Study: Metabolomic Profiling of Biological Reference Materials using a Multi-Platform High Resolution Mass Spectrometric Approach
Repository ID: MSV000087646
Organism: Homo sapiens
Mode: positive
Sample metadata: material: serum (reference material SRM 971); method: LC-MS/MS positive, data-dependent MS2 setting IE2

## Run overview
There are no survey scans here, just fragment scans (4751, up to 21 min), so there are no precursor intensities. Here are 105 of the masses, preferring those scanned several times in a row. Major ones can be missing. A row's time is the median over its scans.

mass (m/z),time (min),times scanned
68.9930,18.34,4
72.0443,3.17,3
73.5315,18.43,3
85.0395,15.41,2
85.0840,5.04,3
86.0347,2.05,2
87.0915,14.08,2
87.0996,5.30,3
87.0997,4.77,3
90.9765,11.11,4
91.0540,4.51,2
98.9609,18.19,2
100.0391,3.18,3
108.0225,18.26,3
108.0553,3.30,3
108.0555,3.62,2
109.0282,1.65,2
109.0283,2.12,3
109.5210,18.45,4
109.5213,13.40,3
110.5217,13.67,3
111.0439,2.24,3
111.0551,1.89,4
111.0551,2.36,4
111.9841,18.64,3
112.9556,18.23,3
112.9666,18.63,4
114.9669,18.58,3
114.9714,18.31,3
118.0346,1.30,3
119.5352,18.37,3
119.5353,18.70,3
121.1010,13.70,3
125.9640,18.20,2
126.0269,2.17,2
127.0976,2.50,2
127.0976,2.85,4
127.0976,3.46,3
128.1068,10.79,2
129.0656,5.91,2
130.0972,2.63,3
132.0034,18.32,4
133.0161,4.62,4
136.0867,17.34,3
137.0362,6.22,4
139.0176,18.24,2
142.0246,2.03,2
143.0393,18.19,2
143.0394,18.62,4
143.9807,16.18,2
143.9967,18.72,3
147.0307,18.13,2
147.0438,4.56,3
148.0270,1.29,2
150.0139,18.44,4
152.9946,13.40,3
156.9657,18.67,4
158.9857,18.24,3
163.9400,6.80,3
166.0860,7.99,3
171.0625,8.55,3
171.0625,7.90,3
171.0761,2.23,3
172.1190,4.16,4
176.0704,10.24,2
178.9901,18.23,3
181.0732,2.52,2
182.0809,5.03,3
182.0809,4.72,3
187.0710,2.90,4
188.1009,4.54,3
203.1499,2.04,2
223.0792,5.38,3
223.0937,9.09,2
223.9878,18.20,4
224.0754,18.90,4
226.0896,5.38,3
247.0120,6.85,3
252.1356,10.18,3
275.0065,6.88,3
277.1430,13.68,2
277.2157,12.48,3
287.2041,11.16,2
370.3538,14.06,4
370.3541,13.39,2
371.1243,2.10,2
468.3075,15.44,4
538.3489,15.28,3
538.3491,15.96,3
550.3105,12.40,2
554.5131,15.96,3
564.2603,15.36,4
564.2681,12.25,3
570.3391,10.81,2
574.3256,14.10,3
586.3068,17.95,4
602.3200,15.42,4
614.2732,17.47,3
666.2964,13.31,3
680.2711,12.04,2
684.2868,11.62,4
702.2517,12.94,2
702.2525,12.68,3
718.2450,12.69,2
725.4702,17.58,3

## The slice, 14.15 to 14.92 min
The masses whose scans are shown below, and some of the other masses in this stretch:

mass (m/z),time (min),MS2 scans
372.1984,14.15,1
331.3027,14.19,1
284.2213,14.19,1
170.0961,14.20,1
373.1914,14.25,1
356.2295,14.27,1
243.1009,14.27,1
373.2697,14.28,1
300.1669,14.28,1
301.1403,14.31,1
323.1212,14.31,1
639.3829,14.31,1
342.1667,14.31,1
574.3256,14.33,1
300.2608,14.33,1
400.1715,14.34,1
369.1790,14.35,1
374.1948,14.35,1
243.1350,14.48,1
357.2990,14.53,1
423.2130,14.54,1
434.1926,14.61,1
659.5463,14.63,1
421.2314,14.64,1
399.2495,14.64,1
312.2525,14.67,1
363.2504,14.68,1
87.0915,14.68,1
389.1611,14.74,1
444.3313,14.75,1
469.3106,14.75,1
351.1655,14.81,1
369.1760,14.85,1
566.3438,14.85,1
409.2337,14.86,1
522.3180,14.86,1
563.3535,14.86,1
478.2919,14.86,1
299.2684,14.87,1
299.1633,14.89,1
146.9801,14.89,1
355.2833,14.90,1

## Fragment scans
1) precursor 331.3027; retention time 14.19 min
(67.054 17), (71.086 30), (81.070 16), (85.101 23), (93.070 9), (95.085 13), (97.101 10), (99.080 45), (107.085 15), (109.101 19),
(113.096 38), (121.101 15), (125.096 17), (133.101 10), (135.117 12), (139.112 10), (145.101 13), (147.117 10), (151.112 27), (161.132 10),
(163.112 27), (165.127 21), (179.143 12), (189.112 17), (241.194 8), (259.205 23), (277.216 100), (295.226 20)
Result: Fragments with one fitting formula: 125.096 C8H13O+, 121.101 C9H13+, 113.096 C7H13O+, 109.101 C8H13+, 107.085 C8H11+, 99.080 C6H11O+, 97.101 C7H13+, 95.085 C7H11+, 93.070 C7H9+, 85.101 C6H13+, 81.070 C6H9+, 71.086 C5H11+, 67.054 C5H7+. No confident formula. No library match.

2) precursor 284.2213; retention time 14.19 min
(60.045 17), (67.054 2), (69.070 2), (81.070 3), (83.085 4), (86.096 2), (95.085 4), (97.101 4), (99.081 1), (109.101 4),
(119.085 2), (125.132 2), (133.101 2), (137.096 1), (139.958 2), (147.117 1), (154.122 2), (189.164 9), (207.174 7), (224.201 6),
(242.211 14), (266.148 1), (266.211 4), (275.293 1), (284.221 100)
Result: Ion formula C16H30NO3+; adduct and structure open.
Annotated peaks: 284.221 C16H30NO3+ (precursor); 266.211 C16H28NO2+ (H2O lost); 242.211 C14H28NO2+ (C2H2O lost); 224.201 C14H26NO+ (C2H4O2 lost); 207.174 C14H23O+ (C2H7NO2 lost); 189.164 C14H21+; 154.122 C9H16NO+ (C7H14O2 lost); 147.117 C11H15+; 137.096 C9H13O+ (C7H17NO2 lost); 133.101 C10H13+; 125.132 C9H17+ (C7H13NO3 lost); 119.085 C9H11+; 109.101 C8H13+ (C8H17NO3 lost); 99.081 C6H11O+ (C10H19NO2 lost); 97.101 C7H13+ (C9H17NO3 lost); 95.085 C7H11+ (C9H19NO3 lost); 86.096 C5H12N+ (C11H18O3 lost); 83.085 C6H11+; 81.070 C6H9+; 69.070 C5H9+; 67.054 C5H7+; 60.045 C2H6NO+

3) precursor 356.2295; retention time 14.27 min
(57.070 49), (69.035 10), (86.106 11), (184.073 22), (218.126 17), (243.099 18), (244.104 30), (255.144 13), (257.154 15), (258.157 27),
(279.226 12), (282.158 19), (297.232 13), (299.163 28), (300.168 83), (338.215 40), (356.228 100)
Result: Mass differences fit C4H8 to 300.168. Fragments with one fitting formula: 57.070 C4H9+. No confident formula. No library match.

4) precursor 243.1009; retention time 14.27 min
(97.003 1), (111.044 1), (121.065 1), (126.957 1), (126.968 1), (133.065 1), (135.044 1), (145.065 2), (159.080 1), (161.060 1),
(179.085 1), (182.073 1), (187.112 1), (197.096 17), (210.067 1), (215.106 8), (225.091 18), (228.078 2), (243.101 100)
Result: Ion formula C15H15O3+; adduct and structure open.
Annotated peaks: 243.101 C15H15O3+ (precursor); 228.078 C14H12O3+•; 225.091 C15H13O2+ (H2O lost); 215.106 C14H15O2+ (CO lost); 197.096 C14H13O+ (CH2O2 lost); 187.112 C13H15O+ (C2O2 lost); 179.085 C14H11+ (CH2O2 + H2O lost); 161.060 C10H9O2+ (C5H6O lost); 159.080 C11H11O+ (C4H4O2 lost); 145.065 C10H9O+ (C5H6O2 lost); 135.044 C8H7O2+ (C7H8O lost); 133.065 C9H9O+ (C6H6O2 lost); 121.065 C8H9O+ (C7H6O2 lost); 111.044 C6H7O2+ (C9H8O lost)

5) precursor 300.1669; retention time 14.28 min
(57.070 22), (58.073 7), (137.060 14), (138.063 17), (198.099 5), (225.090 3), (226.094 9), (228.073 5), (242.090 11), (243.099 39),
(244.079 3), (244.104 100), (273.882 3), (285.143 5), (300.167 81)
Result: Mass differences fit C4H8 to 244.104. Fragments with one fitting formula: 57.070 C4H9+. No confident formula. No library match.

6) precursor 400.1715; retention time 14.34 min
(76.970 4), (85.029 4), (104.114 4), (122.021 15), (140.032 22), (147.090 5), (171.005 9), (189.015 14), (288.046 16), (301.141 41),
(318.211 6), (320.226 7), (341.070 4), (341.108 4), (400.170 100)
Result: Fragments with one fitting formula: 85.029 C4H5O2+. Ranked ion formulas (unconfirmed): C15H31NO9P+, score 0.19; C20H27NNaO6+, score 0.14. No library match.

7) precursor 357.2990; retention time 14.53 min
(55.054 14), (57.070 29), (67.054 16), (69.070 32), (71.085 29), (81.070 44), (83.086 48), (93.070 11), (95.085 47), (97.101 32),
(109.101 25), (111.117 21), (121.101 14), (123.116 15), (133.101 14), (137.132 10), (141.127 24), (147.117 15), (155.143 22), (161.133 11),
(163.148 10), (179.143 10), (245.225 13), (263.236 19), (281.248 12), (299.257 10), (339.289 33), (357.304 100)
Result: Level 3: C21H40O4 | [M+H]+ | MG 18:1 or isomer. Compound class: monoacylglycerol.
Annotated peaks: 339.289 C21H39O3+ (H2O lost); 163.148 C12H19+; 161.133 C12H17+; 137.132 C10H17+; 133.101 C10H13+; 123.116 C9H15+; 121.101 C9H13+; 111.117 C8H15+; 109.101 C8H13+; 97.101 C7H13+; 95.085 C7H11+; 93.070 C7H9+; 83.086 C6H11+; 81.070 C6H9+; 71.085 C5H11+; 69.070 C5H9+; 67.054 C5H7+; 57.070 C4H9+; 55.054 C4H7+

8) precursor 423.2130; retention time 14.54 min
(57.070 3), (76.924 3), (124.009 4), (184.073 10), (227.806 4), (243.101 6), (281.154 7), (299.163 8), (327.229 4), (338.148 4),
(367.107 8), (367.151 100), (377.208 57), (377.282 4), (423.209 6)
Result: Mass differences fit CH2O2 to 377.208, C4H8 to 367.151. Ranked ion formulas (unconfirmed): C24H32NaO5+, score 0.63; C21H31N2O7+, score 0.14. If right, neutral C24H32O5, [M+Na]+. Under C24H32NaO5+: assigned product ions: 377.208 C23H30NaO3+, 367.151 C20H24NaO5+, 299.163 C19H23O3+, 281.154 C19H21O2+, 243.101 C15H15O3+. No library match.

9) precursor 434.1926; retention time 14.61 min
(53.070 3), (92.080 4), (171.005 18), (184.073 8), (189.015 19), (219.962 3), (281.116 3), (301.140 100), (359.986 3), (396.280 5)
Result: Ranked ion formulas (unconfirmed): C24H29NNaO5+, score 0.10. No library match.

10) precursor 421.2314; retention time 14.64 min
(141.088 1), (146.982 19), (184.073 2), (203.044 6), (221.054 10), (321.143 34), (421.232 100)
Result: Likely formula C18H39O7P ([M+Na]+, ion C18H39NaO7P+). Likely class: Organic phosphoric acids and derivatives.
Annotated peaks: 421.232 C18H39NaO7P+ (precursor); 321.143 C12H27NaO6P+ (C6H12O lost); 221.054 C6H15NaO5P+; 203.044 C6H13NaO4P+; 146.982 C2H5NaO4P+
Candidates for C18H39O7P [M+Na]+, with the chance of each: Tri(butoxyethyl)phosphate, CCCCOCCOP(=O)(OCCOCCCC)OCCOCCCC: 0.17; not listed: 0.83

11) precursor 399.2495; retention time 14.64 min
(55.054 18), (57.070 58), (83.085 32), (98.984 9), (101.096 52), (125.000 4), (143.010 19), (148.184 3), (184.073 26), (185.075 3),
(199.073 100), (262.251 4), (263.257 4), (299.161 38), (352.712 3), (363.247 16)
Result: Comes out with scan 10, and together they fit one molecule, C18H39O7P, as [M+Na]+ there and [M+H]+ here. Best structure, with high confidence: Tri(butoxyethyl)phosphate, CCCCOCCOP(=O)(OCCOCCCC)OCCOCCCC (C18H39O7P, [M+H]+). Likely class: Organic phosphoric acids and derivatives.
Annotated peaks: 299.161 C12H28O6P+ (C6H12O lost); 199.073 C6H16O5P+; 143.010 C2H8O5P+; 125.000 C2H6O4P+; 101.096 C6H13O+; 98.984 H4O4P+; 83.085 C6H11+; 57.070 C4H9+; 55.054 C4H7+
Candidates for C18H39O7P [M+H]+, with the chance of each: Tri(butoxyethyl)phosphate, CCCCOCCOP(=O)(OCCOCCCC)OCCOCCCC: 0.95; not listed: 0.05

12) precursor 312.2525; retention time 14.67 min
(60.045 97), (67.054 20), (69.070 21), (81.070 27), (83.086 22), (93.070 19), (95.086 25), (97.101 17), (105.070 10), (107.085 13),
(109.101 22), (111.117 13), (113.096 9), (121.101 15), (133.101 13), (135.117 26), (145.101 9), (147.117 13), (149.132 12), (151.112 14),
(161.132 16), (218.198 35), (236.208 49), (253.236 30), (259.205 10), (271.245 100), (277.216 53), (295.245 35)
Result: Ion formula probably C18H34NO3+.
Annotated peaks: 277.216 C18H29O2+ (H2O + NH3 lost); 259.205 C18H27O+ (2 H2O + NH3 lost); 161.132 C12H17+; 151.112 C10H15O+ (C8H19NO2 lost); 149.132 C11H17+ (C7H17NO3 lost); 147.117 C11H15+; 145.101 C11H13+; 135.117 C10H15+ (C8H19NO3 lost); 133.101 C10H13+; 121.101 C9H13+ (C9H21NO3 lost); 113.096 C7H13O+ (C11H21NO2 lost); 111.117 C8H15+; 109.101 C8H13+; 107.085 C8H11+; 105.070 C8H9+; 97.101 C7H13+; 95.086 C7H11+; 93.070 C7H9+; 83.086 C6H11+; 81.070 C6H9+; 69.070 C5H9+; 67.054 C5H7+; 60.045 C2H6NO+

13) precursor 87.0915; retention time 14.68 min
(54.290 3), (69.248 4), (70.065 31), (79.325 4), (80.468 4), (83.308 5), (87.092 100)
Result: Likely formula C4H10N2 ([M+H]+, ion C4H11N2+). A better scan would help confirm this.
Annotated peaks: 87.092 C4H11N2+ (precursor); 70.065 C4H8N+ (NH3 lost)
Candidates for C4H10N2 [M+H]+, with the chance of each: Piperazine, C1CNCCN1: 0.34; 1-Aminopyrrolidine, NN1CCCC1: 0.05; 3-iminobutan-2-amine, CC(=N)C(C)N: 0.04; butanimidamide, CCCC(=N)N: 0.04; Diazinane, C1CCNNC1: 0.03; not listed: 0.50

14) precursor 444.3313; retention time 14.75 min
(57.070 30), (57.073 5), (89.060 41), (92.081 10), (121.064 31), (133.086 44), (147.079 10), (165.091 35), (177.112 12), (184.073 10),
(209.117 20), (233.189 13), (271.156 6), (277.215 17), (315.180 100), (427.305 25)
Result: [M+NH4]+ of C24H42O6, probably CC(C)(C)CC(C)(C)c1ccc(OCCOCCOCCOCCOCCO)cc1.
Annotated peaks: 427.305 C24H43O6+ (NH3 lost); 315.180 C16H27O6+ (C8H19N lost); 233.189 C16H25O+; 209.117 C12H17O3+; 165.091 C10H13O2+; 147.079 C10H11O+; 121.064 C8H9O+; 57.070 C4H9+
Candidates for C24H42O6 [M+NH4]+, with the chance of each: CC(C)(C)CC(C)(C)c1ccc(OCCOCCOCCOCCOCCO)cc1: 0.77; not listed: 0.23

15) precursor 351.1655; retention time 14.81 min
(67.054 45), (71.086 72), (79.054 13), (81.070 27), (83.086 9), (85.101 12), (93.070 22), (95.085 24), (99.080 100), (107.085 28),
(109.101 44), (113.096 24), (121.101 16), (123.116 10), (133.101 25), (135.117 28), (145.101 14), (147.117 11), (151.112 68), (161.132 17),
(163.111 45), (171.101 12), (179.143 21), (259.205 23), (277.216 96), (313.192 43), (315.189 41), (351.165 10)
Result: Mass differences fit HCl to 315.189. Fragments with one fitting formula: 151.112 C10H15O+, 147.117 C11H15+, 145.101 C11H13+, 135.117 C10H15+, 133.101 C10H13+, 123.116 C9H15+, 121.101 C9H13+, 113.096 C7H13O+, 109.101 C8H13+, 107.085 C8H11+, 99.080 C6H11O+, 95.085 C7H11+, 93.070 C7H9+, 85.101 C6H13+, 83.086 C6H11+, 81.070 C6H9+, 79.054 C6H7+, 71.086 C5H11+, 67.054 C5H7+. No confident formula. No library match.

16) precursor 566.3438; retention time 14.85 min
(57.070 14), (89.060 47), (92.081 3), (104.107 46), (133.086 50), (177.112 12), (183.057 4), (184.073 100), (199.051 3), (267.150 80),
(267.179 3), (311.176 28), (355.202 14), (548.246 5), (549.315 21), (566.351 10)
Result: Fragments with one fitting formula: 133.086 C6H13O3+, 104.107 C5H14NO+, 89.060 C4H9O2+, 57.070 C4H9+. No confident formula. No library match.

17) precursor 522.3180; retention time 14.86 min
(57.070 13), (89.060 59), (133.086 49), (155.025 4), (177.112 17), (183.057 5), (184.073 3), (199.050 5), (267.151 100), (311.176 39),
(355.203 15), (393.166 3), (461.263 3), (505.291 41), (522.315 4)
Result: Likely formula C26H45ClO7 ([M+NH4]+, ion C26H49ClNO7+).
Annotated peaks: 522.315 C26H49ClNO7+ (precursor); 505.291 C26H46ClO7+ (NH3 lost); 267.151 C16H24ClO+; 183.057 C10H12ClO+; 155.025 C8H8ClO+; 57.070 C4H9+
Candidates for C26H45ClO7 [M+NH4]+, with the chance of each: CC(C)(C)CC(C)(C)c1ccc(OCCOCCOCCOCCOCCOCCO)c(Cl)c1 (in silico): 0.19; not listed: 0.81

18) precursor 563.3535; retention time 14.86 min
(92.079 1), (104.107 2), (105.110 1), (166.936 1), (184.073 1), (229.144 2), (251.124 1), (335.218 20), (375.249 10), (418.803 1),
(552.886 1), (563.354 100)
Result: Fragments with one fitting formula: 104.107 C5H14NO+. Ranked ion formulas (unconfirmed): C27H51N2O10+, score 0.15. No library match.

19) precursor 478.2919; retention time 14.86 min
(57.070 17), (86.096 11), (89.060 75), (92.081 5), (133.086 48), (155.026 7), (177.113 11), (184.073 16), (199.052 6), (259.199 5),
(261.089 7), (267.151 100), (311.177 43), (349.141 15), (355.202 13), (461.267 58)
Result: Ion formula probably C24H45ClNO6+.
Annotated peaks: 461.267 C24H42ClO6+ (NH3 lost); 349.141 C16H26ClO6+ (C8H19N lost); 261.089 C12H18ClO4+; 199.052 C10H12ClO2+; 155.026 C8H8ClO+; 57.070 C4H9+
Candidates for C24H41ClO6 [M+NH4]+, with the chance of each: CC(C)(C)CC(C)(C)c1ccc(OCCOCCOCCOCCOCCO)c(Cl)c1 (in silico): 0.20; not listed: 0.80

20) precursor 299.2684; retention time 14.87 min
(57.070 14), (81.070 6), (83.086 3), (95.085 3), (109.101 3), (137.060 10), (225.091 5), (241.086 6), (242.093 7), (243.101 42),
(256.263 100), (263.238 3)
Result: Likely formula C17H34N2O2 ([M+H]+, ion C17H35N2O2+).
Annotated peaks: 256.263 C16H34NO+ (HNCO lost); 137.060 C8H9O2+; 81.070 C6H9+; 57.070 C4H9+
Candidates for C17H34N2O2 [M+H]+, with the chance of each: N-carbamoylhexadecanamide, CCCCCCCCCCCCCCCC(=O)NC(N)=O: 0.30; not listed: 0.70

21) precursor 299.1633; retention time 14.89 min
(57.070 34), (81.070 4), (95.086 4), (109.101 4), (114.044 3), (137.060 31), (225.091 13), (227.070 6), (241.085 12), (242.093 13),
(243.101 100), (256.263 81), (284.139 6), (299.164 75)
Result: Ion formula C19H23O3+; adduct and structure open.
Annotated peaks: 299.164 C19H23O3+ (precursor); 243.101 C15H15O3+ (C4H8 lost); 242.093 C15H14O3+•; 241.085 C15H13O3+ (C4H10 lost); 227.070 C14H11O3+ (C5H12 lost); 225.091 C15H13O2+ (C4H10O lost); 137.060 C8H9O2+ (C11H14O lost); 109.101 C8H13+ (C11H10O3 lost); 57.070 C4H9+

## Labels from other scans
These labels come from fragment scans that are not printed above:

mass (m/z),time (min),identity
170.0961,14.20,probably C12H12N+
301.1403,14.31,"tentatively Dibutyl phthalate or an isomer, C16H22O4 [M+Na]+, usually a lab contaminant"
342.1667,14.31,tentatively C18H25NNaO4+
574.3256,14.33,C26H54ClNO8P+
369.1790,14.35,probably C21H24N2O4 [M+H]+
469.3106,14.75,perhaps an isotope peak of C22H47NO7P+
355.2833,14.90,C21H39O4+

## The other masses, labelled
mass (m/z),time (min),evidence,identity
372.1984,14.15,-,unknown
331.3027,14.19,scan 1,unknown
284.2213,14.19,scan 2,C16H30NO3+
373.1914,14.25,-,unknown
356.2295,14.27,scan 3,unknown
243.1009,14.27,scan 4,C15H15O3+
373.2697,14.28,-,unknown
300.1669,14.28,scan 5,unknown
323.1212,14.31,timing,"probably [M+2Na-H]+ of the molecule that gives 301.1403 (tentatively Dibutyl phthalate or an isomer), usually a lab contaminant"
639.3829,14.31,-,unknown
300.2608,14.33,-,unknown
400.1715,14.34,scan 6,unknown
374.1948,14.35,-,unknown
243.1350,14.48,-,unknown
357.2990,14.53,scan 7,"tentatively MG 18:1 or an isomer, C21H40O4 [M+H]+"
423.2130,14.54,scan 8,unknown
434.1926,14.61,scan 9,unknown
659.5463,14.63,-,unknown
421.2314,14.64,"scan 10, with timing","probably [M+Na]+ of the molecule that gives 399.2495 (Tri(butoxyethyl)phosphate), usually a lab contaminant"
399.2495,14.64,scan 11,"Tri(butoxyethyl)phosphate, C18H39O7P [M+H]+, usually a lab contaminant"
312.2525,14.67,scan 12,tentatively C18H34NO3+
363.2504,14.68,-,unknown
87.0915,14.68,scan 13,probably C4H10N2 [M+H]+
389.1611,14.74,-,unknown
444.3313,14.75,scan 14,"likely CC(C)(C)CC(C)(C)c1ccc(OCCOCCOCCOCCOCCO)cc1, C24H42O6 [M+NH4]+, usually a lab contaminant"
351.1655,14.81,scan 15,unknown
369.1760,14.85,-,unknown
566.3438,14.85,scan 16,unknown
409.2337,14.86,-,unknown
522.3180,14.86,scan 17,probably C26H45ClO7 [M+NH4]+
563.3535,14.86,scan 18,unknown
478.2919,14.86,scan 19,tentatively C24H45ClNO6+
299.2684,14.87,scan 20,probably C17H34N2O2 [M+H]+
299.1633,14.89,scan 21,C19H23O3+
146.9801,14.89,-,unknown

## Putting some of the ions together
- At 14.31 min, 2 masses probably come from one molecule, tentatively Dibutyl phthalate or an isomer (C16H22O4), usually a lab contaminant: 301.1403 [M+Na]+ and 323.1212 [M+2Na-H]+.
- At 14.64 min, 2 masses probably come from one molecule, Tri(butoxyethyl)phosphate (C18H39O7P), usually a lab contaminant: 399.2495 [M+H]+ and 421.2314 [M+Na]+.